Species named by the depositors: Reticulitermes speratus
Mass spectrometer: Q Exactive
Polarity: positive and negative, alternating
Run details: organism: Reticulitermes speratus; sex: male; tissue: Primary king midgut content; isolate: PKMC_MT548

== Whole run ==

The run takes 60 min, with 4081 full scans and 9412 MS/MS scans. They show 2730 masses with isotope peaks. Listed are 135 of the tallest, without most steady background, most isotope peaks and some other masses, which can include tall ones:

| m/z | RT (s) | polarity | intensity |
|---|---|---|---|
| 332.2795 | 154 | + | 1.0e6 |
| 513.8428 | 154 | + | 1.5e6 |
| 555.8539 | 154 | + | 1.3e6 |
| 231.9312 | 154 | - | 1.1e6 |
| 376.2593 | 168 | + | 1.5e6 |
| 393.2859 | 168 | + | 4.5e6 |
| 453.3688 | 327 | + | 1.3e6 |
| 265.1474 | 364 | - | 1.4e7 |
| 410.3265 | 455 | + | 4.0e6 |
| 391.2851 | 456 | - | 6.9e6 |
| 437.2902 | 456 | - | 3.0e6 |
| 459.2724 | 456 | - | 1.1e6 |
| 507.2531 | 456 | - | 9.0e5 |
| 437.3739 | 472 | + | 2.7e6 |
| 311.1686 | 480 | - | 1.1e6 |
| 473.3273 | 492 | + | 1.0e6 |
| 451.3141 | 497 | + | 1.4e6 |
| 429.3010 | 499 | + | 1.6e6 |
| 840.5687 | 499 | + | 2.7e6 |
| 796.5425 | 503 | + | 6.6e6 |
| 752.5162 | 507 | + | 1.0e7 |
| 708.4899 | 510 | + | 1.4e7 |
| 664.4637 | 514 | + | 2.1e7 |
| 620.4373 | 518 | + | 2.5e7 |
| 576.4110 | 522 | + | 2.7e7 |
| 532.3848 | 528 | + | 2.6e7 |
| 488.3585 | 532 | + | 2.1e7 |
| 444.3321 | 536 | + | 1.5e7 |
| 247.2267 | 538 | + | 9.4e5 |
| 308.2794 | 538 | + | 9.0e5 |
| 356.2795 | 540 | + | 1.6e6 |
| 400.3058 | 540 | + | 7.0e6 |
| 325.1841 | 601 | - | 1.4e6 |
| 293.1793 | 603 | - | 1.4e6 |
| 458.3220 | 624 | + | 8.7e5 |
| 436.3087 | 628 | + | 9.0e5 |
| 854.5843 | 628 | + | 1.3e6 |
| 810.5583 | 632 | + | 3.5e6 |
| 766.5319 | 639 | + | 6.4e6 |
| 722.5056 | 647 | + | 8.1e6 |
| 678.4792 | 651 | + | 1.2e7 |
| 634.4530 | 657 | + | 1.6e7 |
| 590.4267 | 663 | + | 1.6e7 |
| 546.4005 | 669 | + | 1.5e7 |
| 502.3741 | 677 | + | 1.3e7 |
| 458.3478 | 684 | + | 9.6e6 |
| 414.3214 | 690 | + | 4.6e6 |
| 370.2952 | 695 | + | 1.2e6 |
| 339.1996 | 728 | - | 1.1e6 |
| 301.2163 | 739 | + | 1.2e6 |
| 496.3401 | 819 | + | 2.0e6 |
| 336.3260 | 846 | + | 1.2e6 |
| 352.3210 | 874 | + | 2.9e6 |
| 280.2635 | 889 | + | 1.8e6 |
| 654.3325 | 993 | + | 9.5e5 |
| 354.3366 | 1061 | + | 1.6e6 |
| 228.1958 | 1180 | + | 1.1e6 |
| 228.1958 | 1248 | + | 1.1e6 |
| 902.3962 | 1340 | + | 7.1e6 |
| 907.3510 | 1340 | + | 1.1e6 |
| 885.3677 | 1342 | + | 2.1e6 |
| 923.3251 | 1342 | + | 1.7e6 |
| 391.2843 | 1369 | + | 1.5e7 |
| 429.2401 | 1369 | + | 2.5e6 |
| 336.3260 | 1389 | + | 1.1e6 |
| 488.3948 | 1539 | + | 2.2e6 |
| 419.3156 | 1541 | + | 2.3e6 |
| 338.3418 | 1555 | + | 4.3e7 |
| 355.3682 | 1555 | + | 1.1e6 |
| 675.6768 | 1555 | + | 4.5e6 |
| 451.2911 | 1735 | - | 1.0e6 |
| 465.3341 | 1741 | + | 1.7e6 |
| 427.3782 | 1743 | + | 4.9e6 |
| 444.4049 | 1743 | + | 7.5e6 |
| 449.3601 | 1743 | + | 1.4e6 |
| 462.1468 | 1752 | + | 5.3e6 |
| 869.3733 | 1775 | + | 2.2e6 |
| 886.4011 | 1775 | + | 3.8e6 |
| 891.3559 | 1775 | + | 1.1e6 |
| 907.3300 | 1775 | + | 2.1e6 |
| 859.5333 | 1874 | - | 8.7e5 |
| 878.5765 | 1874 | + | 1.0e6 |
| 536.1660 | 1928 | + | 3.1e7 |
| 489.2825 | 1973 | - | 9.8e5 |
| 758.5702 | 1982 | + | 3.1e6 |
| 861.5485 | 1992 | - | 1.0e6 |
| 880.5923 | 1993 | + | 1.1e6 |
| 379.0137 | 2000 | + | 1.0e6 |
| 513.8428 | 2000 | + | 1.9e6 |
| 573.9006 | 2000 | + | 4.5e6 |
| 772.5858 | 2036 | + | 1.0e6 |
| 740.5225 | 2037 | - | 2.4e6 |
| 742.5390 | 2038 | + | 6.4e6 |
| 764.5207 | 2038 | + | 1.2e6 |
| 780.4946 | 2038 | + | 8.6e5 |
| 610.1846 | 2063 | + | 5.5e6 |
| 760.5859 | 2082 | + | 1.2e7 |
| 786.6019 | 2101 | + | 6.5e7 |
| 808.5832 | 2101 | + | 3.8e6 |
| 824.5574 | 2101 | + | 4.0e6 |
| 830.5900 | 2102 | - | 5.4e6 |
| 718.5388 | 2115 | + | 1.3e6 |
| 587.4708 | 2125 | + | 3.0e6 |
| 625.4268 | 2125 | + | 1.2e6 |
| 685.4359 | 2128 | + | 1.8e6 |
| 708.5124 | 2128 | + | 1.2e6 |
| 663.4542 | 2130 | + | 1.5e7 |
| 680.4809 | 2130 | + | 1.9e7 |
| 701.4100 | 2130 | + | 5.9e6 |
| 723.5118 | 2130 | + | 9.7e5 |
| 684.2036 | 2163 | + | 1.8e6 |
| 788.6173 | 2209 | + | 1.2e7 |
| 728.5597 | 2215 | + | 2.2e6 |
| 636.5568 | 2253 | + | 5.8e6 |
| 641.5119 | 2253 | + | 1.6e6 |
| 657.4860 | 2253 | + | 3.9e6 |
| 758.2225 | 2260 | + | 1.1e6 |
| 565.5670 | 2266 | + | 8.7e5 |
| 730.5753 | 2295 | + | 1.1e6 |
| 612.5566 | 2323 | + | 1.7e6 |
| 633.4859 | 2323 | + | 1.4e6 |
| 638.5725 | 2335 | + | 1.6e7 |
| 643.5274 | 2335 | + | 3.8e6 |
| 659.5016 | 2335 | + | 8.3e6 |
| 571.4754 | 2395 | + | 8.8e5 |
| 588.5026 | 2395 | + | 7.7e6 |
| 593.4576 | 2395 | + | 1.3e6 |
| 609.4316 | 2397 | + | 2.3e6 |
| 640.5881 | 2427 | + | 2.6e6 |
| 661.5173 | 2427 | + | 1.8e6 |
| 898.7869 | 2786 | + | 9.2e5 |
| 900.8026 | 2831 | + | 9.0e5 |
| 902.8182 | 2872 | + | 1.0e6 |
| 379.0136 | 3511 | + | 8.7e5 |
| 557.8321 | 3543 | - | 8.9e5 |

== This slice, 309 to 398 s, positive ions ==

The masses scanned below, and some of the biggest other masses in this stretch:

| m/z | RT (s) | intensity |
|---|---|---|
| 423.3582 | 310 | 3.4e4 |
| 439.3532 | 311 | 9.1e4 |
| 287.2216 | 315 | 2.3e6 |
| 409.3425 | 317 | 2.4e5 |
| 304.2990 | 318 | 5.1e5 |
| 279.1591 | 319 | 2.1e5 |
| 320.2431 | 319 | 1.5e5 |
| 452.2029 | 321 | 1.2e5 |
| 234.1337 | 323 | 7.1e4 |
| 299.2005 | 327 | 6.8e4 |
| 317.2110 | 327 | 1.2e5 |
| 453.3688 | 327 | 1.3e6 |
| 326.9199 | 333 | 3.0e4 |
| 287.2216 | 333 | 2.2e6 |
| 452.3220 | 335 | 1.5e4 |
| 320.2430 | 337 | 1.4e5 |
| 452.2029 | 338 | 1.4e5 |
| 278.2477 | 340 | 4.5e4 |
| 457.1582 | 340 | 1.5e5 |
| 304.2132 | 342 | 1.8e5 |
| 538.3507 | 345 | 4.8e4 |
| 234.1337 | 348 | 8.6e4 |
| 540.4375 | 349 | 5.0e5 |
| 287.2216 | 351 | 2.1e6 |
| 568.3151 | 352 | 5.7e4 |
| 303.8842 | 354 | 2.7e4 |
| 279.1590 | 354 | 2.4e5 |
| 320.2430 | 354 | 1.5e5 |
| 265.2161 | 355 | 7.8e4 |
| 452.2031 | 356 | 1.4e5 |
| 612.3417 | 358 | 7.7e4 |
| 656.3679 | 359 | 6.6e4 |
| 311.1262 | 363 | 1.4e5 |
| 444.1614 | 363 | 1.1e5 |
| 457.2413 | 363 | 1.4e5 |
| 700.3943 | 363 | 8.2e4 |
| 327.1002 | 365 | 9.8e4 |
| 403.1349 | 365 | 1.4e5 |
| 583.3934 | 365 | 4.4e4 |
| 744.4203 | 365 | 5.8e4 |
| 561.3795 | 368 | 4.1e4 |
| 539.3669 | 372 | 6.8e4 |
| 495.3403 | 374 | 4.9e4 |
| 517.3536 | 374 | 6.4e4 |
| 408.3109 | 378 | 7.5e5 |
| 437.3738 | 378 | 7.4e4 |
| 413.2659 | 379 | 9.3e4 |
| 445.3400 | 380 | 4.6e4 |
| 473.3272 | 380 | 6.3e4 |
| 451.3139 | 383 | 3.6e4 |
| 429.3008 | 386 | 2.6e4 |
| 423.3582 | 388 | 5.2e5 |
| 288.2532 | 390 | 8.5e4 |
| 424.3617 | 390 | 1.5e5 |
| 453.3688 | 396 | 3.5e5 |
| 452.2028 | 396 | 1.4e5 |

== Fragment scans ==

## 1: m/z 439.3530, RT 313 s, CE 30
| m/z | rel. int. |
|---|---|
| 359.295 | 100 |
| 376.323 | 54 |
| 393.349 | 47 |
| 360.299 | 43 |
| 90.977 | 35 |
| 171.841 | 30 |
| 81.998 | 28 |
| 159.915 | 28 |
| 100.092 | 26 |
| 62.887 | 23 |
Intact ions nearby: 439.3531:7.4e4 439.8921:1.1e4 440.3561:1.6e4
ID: Mass differences fit CH2O2 to 393.349. Candidate ion formulas, none certain: C25H47N2O4+, score 0.61. The first would be C25H46N2O4 as [M+H]+. If C25H47N2O4+: assigned product ions: 393.349 C24H45N2O2+, 376.323 C24H42NO2+, 359.295 C24H39O2+.

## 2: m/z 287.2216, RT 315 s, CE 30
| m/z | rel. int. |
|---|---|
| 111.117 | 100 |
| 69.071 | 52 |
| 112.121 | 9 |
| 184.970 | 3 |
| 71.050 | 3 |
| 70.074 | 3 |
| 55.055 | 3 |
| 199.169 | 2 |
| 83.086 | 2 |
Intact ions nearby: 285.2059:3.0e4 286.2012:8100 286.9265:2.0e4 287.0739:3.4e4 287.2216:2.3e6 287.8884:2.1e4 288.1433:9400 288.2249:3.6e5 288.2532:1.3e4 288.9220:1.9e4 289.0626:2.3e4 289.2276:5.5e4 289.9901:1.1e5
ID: C16H30O4, seen as [M+H]+. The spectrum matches 2,2,4-Trimethyl-1,3-pentadienol diisobutyrate, CC(C)C(=O)OCC(C)(C)C(OC(=O)C(C)C)C(C)C (MSI level 2). Class: Organic acids and derivatives > Carboxylic acids and derivatives.
Peaks:
55.055: C4H7+
69.071: C5H9+
71.050: C4H7O+ (piece *C(=O)C(C)C)
111.117: C8H15+

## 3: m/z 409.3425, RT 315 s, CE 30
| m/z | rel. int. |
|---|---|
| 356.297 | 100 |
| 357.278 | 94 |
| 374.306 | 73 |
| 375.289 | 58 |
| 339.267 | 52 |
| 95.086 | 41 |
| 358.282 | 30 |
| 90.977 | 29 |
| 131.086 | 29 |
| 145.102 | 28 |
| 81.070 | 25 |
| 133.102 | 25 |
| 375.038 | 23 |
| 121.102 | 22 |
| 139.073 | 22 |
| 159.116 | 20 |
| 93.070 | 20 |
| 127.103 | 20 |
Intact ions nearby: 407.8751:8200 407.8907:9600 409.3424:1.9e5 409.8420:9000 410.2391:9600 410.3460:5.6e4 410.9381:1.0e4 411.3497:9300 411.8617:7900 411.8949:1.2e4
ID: Ion formula probably C24H45N2O3+.
Peaks:
81.070: C6H9+
93.070: C7H9+
95.086: C7H11+
121.102: C9H13+
131.086: C10H11+
133.102: C10H13+
145.102: C11H13+
159.116: C12H15+
356.297: C24H38NO+ loss of 2 H2O + NH3
374.306: C24H40NO2+ loss of H2O + NH3

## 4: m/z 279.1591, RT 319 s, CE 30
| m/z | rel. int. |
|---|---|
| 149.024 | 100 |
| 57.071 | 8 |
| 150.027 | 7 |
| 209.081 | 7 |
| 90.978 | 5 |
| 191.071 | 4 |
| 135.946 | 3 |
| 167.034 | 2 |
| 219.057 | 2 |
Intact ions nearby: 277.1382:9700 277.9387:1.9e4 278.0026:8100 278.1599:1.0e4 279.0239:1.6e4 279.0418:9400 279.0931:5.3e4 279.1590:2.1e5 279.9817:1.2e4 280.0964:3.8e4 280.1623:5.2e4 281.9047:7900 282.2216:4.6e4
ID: Likely formula C16H22O4 ([M+H]+, ion C16H23O4+). Class: Benzene and substituted derivatives.
Possible structures for C16H22O4 [M+H]+ (probability):
2-O-pentan-2-yl 1-O-propyl benzene-1,2-dicarboxylate, CCCOC(=O)c1ccccc1C(=O)OC(C)CCC (0.05)
Dibutyl phthalate, CCCCOC(=O)c1ccccc1C(=O)OCCCC (0.04)
Diisobutyl phthalate, CC(C)COC(=O)c1ccccc1C(=O)OCC(C)C (0.03)
none of these (0.88)
Peaks:
57.071: C4H9+
149.024: C8H5O3+
209.081: C11H13O4+ loss of C5H10

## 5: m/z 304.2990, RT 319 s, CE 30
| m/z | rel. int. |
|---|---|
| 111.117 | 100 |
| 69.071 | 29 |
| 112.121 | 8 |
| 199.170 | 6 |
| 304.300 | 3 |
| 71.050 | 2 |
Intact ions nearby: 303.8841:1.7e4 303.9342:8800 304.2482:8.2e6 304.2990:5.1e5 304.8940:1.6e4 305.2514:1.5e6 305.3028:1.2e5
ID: Ion formula probably C21H38N+. The spectrum may be mixed.
Peaks:
69.071: C5H9+
111.117: C8H15+
304.300: precursor

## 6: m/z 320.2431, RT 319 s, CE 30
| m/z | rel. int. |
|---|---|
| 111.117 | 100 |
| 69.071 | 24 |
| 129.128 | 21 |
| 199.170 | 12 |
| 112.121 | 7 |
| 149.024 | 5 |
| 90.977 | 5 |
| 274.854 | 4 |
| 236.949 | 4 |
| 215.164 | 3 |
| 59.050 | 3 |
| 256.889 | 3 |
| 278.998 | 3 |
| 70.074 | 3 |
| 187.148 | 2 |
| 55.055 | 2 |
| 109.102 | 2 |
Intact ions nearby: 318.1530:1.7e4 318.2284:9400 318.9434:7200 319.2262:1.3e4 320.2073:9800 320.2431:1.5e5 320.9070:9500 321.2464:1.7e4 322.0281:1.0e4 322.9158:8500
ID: Likely formula C16H30O5 ([M+NH4]+, ion C16H34NO5+).
Peaks:
69.071: C5H9+
111.117: C8H15+
129.128: C8H17O+
199.170: C12H23O2+

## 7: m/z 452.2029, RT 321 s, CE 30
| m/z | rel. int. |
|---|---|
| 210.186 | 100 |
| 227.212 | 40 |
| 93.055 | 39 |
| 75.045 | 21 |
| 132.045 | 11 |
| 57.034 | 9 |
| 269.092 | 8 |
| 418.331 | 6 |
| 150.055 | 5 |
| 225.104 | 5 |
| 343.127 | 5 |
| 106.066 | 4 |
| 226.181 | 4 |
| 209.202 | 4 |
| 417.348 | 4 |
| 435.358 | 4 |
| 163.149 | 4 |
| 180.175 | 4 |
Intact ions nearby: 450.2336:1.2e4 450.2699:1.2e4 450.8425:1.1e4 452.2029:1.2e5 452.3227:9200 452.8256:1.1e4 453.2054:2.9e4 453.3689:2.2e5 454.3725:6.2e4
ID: Likely formula C21H26N2O8 ([M+NH4]+, ion C21H30N3O8+). Class: Benzene and substituted derivatives. A better scan would help confirm this.
Possible structures for C21H26N2O8 [M+NH4]+ (probability):
O=C(Nc1ccc(Cc2ccc(NC(=O)OCC(O)CO)cc2)cc1)OCC(O)CO (in silico) (0.17)
O=C(Nc1ccc(Cc2ccc(NC(=O)OC(CO)CO)cc2)cc1)OC(CO)CO (0.05)
none of these (0.78)
Peaks:
57.034: C3H5O+
75.045: C3H7O2+
93.055: C3H9O3+
106.066: C7H8N+
132.045: C8H6NO+
150.055: C8H8NO2+
210.186: C13H24NO+
225.104: C14H13N2O+
226.181: C13H24NO2+

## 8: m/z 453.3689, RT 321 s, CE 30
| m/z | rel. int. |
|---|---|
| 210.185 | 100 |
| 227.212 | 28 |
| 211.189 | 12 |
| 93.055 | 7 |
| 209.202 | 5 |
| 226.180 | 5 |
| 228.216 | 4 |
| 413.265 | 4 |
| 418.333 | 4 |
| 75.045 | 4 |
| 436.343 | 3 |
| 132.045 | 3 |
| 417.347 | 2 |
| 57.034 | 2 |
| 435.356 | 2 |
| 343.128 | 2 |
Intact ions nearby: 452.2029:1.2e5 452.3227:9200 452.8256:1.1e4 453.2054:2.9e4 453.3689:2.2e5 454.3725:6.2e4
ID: Ion formula probably C26H49N2O4+.
Peaks:
93.055: C3H9O3+
209.202: C13H25N2+
210.185: C13H24NO+
226.180: C13H24NO2+
227.212: C13H27N2O+

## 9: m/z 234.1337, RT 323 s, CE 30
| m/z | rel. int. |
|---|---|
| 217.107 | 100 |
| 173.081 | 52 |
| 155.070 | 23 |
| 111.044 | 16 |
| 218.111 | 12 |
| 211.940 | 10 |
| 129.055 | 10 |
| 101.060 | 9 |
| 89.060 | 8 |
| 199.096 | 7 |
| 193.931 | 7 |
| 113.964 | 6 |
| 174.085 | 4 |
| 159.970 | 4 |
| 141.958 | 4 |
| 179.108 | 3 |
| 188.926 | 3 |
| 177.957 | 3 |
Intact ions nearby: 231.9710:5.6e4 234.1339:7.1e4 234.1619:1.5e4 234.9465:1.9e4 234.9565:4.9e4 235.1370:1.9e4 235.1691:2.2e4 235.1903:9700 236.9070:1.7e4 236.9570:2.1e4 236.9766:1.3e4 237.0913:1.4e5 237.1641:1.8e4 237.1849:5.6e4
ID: Ion formula C10H20NO5+; adduct and structure open.
Peaks:
89.060: C4H9O2+
101.060: C5H9O2+
111.044: C6H7O2+
129.055: C6H9O3+
155.070: C8H11O3+
173.081: C8H13O4+ loss of C2H7NO
217.107: C10H17O5+ loss of NH3

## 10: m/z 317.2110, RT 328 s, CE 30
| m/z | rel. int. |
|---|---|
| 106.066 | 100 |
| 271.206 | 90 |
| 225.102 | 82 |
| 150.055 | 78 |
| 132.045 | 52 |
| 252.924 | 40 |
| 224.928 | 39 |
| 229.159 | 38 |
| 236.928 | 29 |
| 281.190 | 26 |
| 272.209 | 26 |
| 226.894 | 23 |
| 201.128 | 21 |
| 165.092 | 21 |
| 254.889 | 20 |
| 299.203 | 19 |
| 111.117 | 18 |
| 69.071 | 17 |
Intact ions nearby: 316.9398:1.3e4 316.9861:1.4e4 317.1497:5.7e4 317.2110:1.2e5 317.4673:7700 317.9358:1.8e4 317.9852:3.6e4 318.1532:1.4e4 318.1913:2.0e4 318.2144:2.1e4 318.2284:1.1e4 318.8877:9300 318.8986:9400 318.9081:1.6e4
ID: Ion formula probably C20H29O3+. Some main peaks are unassigned, so the spectrum may be mixed. The spectrum may be mixed.

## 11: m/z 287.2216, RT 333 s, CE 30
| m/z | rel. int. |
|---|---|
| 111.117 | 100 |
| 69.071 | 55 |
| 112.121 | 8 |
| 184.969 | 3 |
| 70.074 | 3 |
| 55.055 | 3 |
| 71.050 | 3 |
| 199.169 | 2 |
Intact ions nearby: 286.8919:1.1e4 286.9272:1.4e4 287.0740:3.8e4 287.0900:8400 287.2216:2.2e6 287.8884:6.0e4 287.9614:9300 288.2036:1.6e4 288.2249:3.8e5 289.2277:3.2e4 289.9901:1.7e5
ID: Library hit: 2,2,4-Trimethyl-1,3-pentadienol diisobutyrate; C16H30O4; [M+H]+; CC(C)C(=O)OCC(C)(C)C(OC(=O)C(C)C)C(C)C. Belongs to Organic acids and derivatives > Carboxylic acids and derivatives.
Peaks:
55.055: C4H7+
69.071: C5H9+
71.050: C4H7O+ (piece *C(=O)C(C)C)
111.117: C8H15+

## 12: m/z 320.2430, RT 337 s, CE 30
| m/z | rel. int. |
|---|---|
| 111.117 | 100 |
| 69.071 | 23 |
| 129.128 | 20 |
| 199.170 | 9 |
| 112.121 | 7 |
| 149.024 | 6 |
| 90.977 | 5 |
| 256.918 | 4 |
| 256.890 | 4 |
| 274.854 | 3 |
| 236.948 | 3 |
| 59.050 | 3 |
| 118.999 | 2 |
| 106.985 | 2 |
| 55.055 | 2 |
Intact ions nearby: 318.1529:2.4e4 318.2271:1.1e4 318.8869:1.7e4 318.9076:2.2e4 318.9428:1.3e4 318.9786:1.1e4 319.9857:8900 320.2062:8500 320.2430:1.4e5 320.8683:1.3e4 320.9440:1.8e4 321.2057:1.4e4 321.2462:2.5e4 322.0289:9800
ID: Likely formula C16H30O5 ([M+NH4]+, ion C16H34NO5+).
Peaks:
69.071: C5H9+
111.117: C8H15+
129.128: C8H17O+
199.170: C12H23O2+

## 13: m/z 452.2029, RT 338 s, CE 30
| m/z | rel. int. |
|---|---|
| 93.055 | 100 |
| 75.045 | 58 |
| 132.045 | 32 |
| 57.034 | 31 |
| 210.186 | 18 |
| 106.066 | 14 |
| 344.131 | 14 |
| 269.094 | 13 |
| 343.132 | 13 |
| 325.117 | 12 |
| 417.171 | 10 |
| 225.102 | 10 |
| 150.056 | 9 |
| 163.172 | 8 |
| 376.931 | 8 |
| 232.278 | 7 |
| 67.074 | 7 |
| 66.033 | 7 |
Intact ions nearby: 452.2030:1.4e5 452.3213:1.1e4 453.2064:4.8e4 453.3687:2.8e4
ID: Likely formula C21H26N2O8 ([M+NH4]+, ion C21H30N3O8+). Class: Benzene and substituted derivatives.
Possible structures for C21H26N2O8 [M+NH4]+ (probability):
O=C(Nc1ccc(Cc2ccc(NC(=O)OCC(O)CO)cc2)cc1)OCC(O)CO (in silico) (0.21)
O=C(Nc1ccc(Cc2ccc(NC(=O)OC(CO)CO)cc2)cc1)OC(CO)CO (0.06)
none of these (0.73)
Peaks:
57.034: C3H5O+
66.033: C4H4N+
75.045: C3H7O2+
93.055: C3H9O3+
106.066: C7H8N+
132.045: C8H6NO+
150.056: C8H8NO2+
210.186: C13H24NO+
225.102: C14H13N2O+
325.117: C15H19NO7+•

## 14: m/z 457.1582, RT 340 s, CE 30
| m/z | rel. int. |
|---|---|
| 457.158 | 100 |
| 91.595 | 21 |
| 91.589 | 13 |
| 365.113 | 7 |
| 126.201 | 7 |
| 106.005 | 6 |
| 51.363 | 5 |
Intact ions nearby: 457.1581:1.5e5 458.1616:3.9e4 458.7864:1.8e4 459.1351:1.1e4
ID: Ion formula C21H26N2NaO8+; adduct and structure open. This ion alone may not settle the call.

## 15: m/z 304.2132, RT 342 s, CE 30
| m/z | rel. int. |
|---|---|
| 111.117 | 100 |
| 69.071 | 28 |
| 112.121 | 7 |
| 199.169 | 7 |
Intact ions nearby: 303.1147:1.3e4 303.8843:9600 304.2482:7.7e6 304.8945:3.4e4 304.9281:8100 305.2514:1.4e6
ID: Unassigned. The spectrum may be mixed.

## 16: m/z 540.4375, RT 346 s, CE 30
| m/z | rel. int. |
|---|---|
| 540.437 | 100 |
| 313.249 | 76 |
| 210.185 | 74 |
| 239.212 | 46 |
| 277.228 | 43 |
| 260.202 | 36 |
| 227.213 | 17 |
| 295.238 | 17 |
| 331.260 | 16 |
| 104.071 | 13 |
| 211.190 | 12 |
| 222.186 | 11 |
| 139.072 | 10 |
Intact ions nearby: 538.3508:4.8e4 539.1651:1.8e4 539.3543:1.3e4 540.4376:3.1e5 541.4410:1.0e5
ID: Candidate ion formulas, none certain: C30H58N3O5+, score 0.37.

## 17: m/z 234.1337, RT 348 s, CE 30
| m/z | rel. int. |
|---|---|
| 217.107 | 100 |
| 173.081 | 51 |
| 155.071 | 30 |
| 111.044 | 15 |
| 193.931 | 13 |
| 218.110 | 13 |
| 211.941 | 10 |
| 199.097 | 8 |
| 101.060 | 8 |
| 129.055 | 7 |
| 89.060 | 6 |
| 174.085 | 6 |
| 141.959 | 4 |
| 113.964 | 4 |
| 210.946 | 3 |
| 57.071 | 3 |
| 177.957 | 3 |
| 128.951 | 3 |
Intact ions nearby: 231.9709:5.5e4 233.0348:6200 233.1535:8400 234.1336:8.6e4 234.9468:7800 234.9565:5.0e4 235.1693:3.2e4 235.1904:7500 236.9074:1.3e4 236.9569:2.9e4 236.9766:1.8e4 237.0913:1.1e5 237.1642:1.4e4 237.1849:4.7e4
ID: Ion formula C10H20NO5+; adduct and structure open.
Peaks:
89.060: C4H9O2+
101.060: C5H9O2+
111.044: C6H7O2+
129.055: C6H9O3+
155.071: C8H11O3+
173.081: C8H13O4+ loss of C2H7NO
199.097: C10H15O4+ loss of H2O + NH3
217.107: C10H17O5+ loss of NH3

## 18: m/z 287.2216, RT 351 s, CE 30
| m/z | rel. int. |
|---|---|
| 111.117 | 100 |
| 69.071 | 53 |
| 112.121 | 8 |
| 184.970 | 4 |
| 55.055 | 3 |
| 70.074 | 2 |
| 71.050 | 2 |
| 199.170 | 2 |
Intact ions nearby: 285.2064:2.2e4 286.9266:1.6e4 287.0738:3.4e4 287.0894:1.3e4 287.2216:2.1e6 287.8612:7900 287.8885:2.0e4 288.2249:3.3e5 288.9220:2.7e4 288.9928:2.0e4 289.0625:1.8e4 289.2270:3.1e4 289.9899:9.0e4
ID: [M+H]+, C16H30O4, CC(C)C(=O)OCC(C)(C)C(OC(=O)C(C)C)C(C)C, 2,2,4-Trimethyl-1,3-pentadienol diisobutyrate [level 2]. Class: Organic acids and derivatives / Carboxylic acids and derivatives.
Peaks:
55.055: C4H7+
69.071: C5H9+
71.050: C4H7O+ (piece *C(=O)C(C)C)
111.117: C8H15+

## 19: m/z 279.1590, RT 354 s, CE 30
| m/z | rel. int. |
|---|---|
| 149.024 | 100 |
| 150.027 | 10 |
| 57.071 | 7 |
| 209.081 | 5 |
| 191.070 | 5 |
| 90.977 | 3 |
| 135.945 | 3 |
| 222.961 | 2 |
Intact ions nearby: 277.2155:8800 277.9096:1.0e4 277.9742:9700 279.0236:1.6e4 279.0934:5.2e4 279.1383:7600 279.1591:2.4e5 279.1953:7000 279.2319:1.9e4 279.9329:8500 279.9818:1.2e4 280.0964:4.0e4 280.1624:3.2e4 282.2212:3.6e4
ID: Likely formula C16H22O4 ([M+H]+, ion C16H23O4+). Class: Benzene and substituted derivatives.
Possible structures for C16H22O4 [M+H]+ (probability):
2-O-pentan-2-yl 1-O-propyl benzene-1,2-dicarboxylate, CCCOC(=O)c1ccccc1C(=O)OC(C)CCC (0.05)
Dibutyl phthalate, CCCCOC(=O)c1ccccc1C(=O)OCCCC (0.04)
Diisobutyl phthalate, CC(C)COC(=O)c1ccccc1C(=O)OCC(C)C (0.03)
none of these (0.88)
Peaks:
57.071: C4H9+
149.024: C8H5O3+
191.070: C11H11O3+ loss of C5H12O
209.081: C11H13O4+ loss of C5H10

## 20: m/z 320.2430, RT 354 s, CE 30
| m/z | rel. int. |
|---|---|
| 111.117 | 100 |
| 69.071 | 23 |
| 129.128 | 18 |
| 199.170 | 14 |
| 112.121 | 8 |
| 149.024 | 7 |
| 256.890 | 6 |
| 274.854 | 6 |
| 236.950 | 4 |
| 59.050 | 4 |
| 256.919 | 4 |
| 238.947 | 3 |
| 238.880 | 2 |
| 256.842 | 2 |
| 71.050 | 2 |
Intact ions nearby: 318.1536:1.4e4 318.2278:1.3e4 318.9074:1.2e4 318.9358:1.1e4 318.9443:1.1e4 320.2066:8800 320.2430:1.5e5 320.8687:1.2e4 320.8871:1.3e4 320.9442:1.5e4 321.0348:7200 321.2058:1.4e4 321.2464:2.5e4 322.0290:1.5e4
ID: Likely formula C16H30O5 ([M+NH4]+, ion C16H34NO5+).
Peaks:
59.050: C3H7O+
69.071: C5H9+
111.117: C8H15+
129.128: C8H17O+
199.170: C12H23O2+

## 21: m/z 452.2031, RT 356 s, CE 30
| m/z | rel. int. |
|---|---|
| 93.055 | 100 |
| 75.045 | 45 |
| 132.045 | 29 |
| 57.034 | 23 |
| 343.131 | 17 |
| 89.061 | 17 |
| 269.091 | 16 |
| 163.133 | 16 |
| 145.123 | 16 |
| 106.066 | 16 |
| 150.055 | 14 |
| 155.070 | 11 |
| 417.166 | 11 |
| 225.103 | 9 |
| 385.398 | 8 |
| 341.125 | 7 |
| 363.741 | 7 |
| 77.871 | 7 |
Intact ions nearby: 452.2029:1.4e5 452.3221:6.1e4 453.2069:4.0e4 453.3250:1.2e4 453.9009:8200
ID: Likely formula C21H26N2O8 ([M+NH4]+, ion C21H30N3O8+). Class: Benzene and substituted derivatives.
Possible structures for C21H26N2O8 [M+NH4]+ (probability):
O=C(Nc1ccc(Cc2ccc(NC(=O)OCC(O)CO)cc2)cc1)OCC(O)CO (in silico) (0.21)
O=C(Nc1ccc(Cc2ccc(NC(=O)OC(CO)CO)cc2)cc1)OC(CO)CO (0.06)
none of these (0.73)
Peaks:
57.034: C3H5O+
75.045: C3H7O2+
89.061: C4H9O2+
93.055: C3H9O3+
106.066: C7H8N+
132.045: C8H6NO+
145.123: C8H17O2+
150.055: C8H8NO2+
155.070: C8H11O3+
163.133: C8H19O3+
225.103: C14H13N2O+
417.166: C21H25N2O7+ loss of H2O + NH3

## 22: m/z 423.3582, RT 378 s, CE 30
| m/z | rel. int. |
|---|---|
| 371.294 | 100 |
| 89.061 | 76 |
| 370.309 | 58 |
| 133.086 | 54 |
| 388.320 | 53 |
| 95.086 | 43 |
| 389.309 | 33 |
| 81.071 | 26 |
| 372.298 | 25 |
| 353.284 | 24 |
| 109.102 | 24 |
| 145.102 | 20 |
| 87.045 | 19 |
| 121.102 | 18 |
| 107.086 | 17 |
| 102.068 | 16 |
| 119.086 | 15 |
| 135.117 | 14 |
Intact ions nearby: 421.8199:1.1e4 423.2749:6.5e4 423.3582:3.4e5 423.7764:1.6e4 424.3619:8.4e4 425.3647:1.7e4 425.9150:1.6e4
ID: Not annotated.

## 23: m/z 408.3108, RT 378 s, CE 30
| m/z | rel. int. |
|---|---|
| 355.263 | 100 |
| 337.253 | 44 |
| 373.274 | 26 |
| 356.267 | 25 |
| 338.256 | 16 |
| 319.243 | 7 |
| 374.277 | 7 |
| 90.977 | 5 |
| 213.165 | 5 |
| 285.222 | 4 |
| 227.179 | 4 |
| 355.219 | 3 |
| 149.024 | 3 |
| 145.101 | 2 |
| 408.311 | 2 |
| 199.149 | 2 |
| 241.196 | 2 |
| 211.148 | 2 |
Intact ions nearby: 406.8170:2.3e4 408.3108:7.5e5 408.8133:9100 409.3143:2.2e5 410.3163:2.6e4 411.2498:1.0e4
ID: [M+NH4]+ of C24H38O4; a weak lead is 7alpha-hydroxy-3-oxo-5beta-cholan-24-oate, CC(CCC(=O)O)C1CCC2C3C(O)CC4CC(=O)CCC4(C)C3CCC12C or something close to it. Class: Steroids and steroid derivatives.
Possible structures for C24H38O4 [M+NH4]+ (probability):
7alpha-hydroxy-3-oxo-5beta-cholan-24-oate, CC(CCC(=O)O)C1CCC2C3C(O)CC4CC(=O)CCC4(C)C3CCC12C (0.40)
12alpha-hydroxy-3-oxo-5beta-cholan-24-oate, CC(CCC(=O)O)C1CCC2C3CCC4CC(=O)CCC4(C)C3CC(O)C12C (0.24)
3beta-Hydroxy-11-oxo-5beta-cholan-24-oic Acid, CC(CCC(=O)O)C1CCC2C3CCC4CC(O)CCC4(C)C3C(=O)CC12C (0.06)
CC(CCC(=O)O)C1CCC2C3CC(=O)C4CC(O)CCC4(C)C3CCC12C (0.05)
none of these (0.25)
Peaks:
213.165: C16H21+
319.243: C24H31+
337.253: C24H33O+
355.263: C24H35O2+ loss of 2 H2O + NH3
408.311: precursor

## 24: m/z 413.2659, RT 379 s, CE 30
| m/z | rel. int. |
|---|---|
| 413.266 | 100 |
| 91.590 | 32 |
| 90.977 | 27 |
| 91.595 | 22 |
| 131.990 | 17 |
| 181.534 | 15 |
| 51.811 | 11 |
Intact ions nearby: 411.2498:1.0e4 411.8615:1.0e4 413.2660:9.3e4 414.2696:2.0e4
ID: Ion formula C24H38NaO4+; adduct and structure open. This ion alone may not settle the call. Some main peaks are unassigned, so the spectrum may be mixed.

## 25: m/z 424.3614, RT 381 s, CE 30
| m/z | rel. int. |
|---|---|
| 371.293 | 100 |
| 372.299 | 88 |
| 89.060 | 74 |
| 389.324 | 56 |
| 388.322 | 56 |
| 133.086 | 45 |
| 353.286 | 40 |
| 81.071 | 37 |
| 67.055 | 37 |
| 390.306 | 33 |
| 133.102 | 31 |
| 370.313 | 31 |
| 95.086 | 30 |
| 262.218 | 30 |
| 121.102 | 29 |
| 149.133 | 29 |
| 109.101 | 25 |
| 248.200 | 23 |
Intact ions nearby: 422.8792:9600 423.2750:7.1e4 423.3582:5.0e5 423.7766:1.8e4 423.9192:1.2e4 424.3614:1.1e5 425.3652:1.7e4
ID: Mass differences fit H2O + NH3 to 389.324.

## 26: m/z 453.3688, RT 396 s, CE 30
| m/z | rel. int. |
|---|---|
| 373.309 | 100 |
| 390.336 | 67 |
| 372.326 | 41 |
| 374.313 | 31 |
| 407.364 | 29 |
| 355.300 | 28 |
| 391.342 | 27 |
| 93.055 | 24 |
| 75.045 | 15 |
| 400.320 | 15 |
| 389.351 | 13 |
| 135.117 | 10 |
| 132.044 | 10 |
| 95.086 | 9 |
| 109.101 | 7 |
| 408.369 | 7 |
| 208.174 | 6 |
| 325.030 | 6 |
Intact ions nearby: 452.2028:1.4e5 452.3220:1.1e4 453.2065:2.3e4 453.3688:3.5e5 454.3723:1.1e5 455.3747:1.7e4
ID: Mass differences fit CH2O2 to 407.364.

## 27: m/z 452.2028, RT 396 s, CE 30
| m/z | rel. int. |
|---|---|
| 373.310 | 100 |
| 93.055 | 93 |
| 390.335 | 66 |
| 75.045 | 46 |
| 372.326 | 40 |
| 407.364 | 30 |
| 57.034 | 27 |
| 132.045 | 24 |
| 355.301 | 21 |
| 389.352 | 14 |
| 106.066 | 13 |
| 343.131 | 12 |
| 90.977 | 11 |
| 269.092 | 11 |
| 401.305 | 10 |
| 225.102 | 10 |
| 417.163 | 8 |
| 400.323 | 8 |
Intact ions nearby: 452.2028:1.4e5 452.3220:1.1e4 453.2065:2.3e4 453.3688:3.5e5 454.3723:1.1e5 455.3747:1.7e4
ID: Ion formula C21H30N3O8+; adduct and structure open. A better scan would help confirm this. Some main peaks are unassigned, so the spectrum may be mixed.

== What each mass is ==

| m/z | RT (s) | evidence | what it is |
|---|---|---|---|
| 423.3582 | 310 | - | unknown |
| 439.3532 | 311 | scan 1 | unknown |
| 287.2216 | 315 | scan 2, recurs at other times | putatively 2,2,4-Trimethyl-1,3-pentadienol diisobutyrate, C16H30O4 [M+H]+, usually a lab contaminant (perhaps background, or a peak's tail) |
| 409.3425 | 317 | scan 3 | tentatively C24H45N2O3+ |
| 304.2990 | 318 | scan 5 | tentatively C21H38N+ (the spectrum may be mixed) |
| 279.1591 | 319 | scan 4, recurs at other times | probably C16H22O4 [M+H]+ (perhaps background, or a peak's tail) |
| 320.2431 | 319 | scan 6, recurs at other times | probably C16H30O5 [M+NH4]+ (perhaps background, or a peak's tail) |
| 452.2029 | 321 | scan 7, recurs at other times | probably C21H26N2O8 [M+NH4]+ (perhaps background, or a peak's tail) |
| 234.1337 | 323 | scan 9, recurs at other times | C10H20NO5+ (perhaps background, or a peak's tail) |
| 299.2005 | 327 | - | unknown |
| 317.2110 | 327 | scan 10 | tentatively C20H29O3+ (the spectrum may be mixed) |
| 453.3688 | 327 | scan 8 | tentatively C26H49N2O4+ |
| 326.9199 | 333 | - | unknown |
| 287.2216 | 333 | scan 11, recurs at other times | putatively 2,2,4-Trimethyl-1,3-pentadienol diisobutyrate, C16H30O4 [M+H]+, usually a lab contaminant (perhaps background, or a peak's tail) |
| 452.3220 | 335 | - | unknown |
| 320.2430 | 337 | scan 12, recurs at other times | probably C16H30O5 [M+NH4]+ (perhaps background, or a peak's tail) |
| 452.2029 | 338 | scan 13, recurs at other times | probably C21H26N2O8 [M+NH4]+ (perhaps background, or a peak's tail) |
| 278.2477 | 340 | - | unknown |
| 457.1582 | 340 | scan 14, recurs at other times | probably C21H26N2NaO8+ (perhaps background, or a peak's tail) |
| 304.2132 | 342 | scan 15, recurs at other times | unknown (perhaps background, or a peak's tail) |
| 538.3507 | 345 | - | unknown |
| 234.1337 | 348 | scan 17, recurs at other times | C10H20NO5+ (perhaps background, or a peak's tail) |
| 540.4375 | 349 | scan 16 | unknown |
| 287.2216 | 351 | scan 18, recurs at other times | putatively 2,2,4-Trimethyl-1,3-pentadienol diisobutyrate, C16H30O4 [M+H]+, usually a lab contaminant (perhaps background, or a peak's tail) |
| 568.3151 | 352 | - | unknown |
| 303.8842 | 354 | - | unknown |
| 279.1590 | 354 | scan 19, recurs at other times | probably C16H22O4 [M+H]+ (perhaps background, or a peak's tail) |
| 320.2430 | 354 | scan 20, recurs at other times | probably C16H30O5 [M+NH4]+ (perhaps background, or a peak's tail) |
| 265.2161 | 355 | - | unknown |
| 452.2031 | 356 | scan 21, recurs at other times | probably C21H26N2O8 [M+NH4]+ (perhaps background, or a peak's tail) |
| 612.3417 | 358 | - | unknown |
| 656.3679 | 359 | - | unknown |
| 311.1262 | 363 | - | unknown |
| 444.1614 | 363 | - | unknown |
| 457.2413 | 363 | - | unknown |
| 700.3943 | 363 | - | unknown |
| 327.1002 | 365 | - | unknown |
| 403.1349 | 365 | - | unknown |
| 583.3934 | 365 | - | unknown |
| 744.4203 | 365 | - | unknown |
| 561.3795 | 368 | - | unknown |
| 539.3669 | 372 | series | probably a PEG-type polymer or detergent, one of a series 44.026 Da apart in neutral mass |
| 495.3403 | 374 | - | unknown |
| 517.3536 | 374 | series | probably a PEG-type polymer or detergent, one of a series 44.026 Da apart in neutral mass |
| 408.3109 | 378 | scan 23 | tentatively 7alpha-hydroxy-3-oxo-5beta-cholan-24-oate or an isomer, C24H38O4 [M+NH4]+ |
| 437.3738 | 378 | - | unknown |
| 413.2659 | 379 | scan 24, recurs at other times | probably C24H38NaO4+ (the spectrum may be mixed) (perhaps background, or a peak's tail) |
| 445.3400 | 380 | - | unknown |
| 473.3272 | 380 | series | probably a PEG-type polymer or detergent, one of a series 44.026 Da apart in neutral mass |
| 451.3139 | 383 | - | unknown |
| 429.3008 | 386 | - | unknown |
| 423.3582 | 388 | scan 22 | unknown |
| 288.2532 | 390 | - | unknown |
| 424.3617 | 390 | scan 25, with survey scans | probably an isotope peak of 423.3582 |
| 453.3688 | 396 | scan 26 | unknown |
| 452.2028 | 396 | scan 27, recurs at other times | probably C21H30N3O8+ (the spectrum may be mixed) (perhaps background, or a peak's tail) |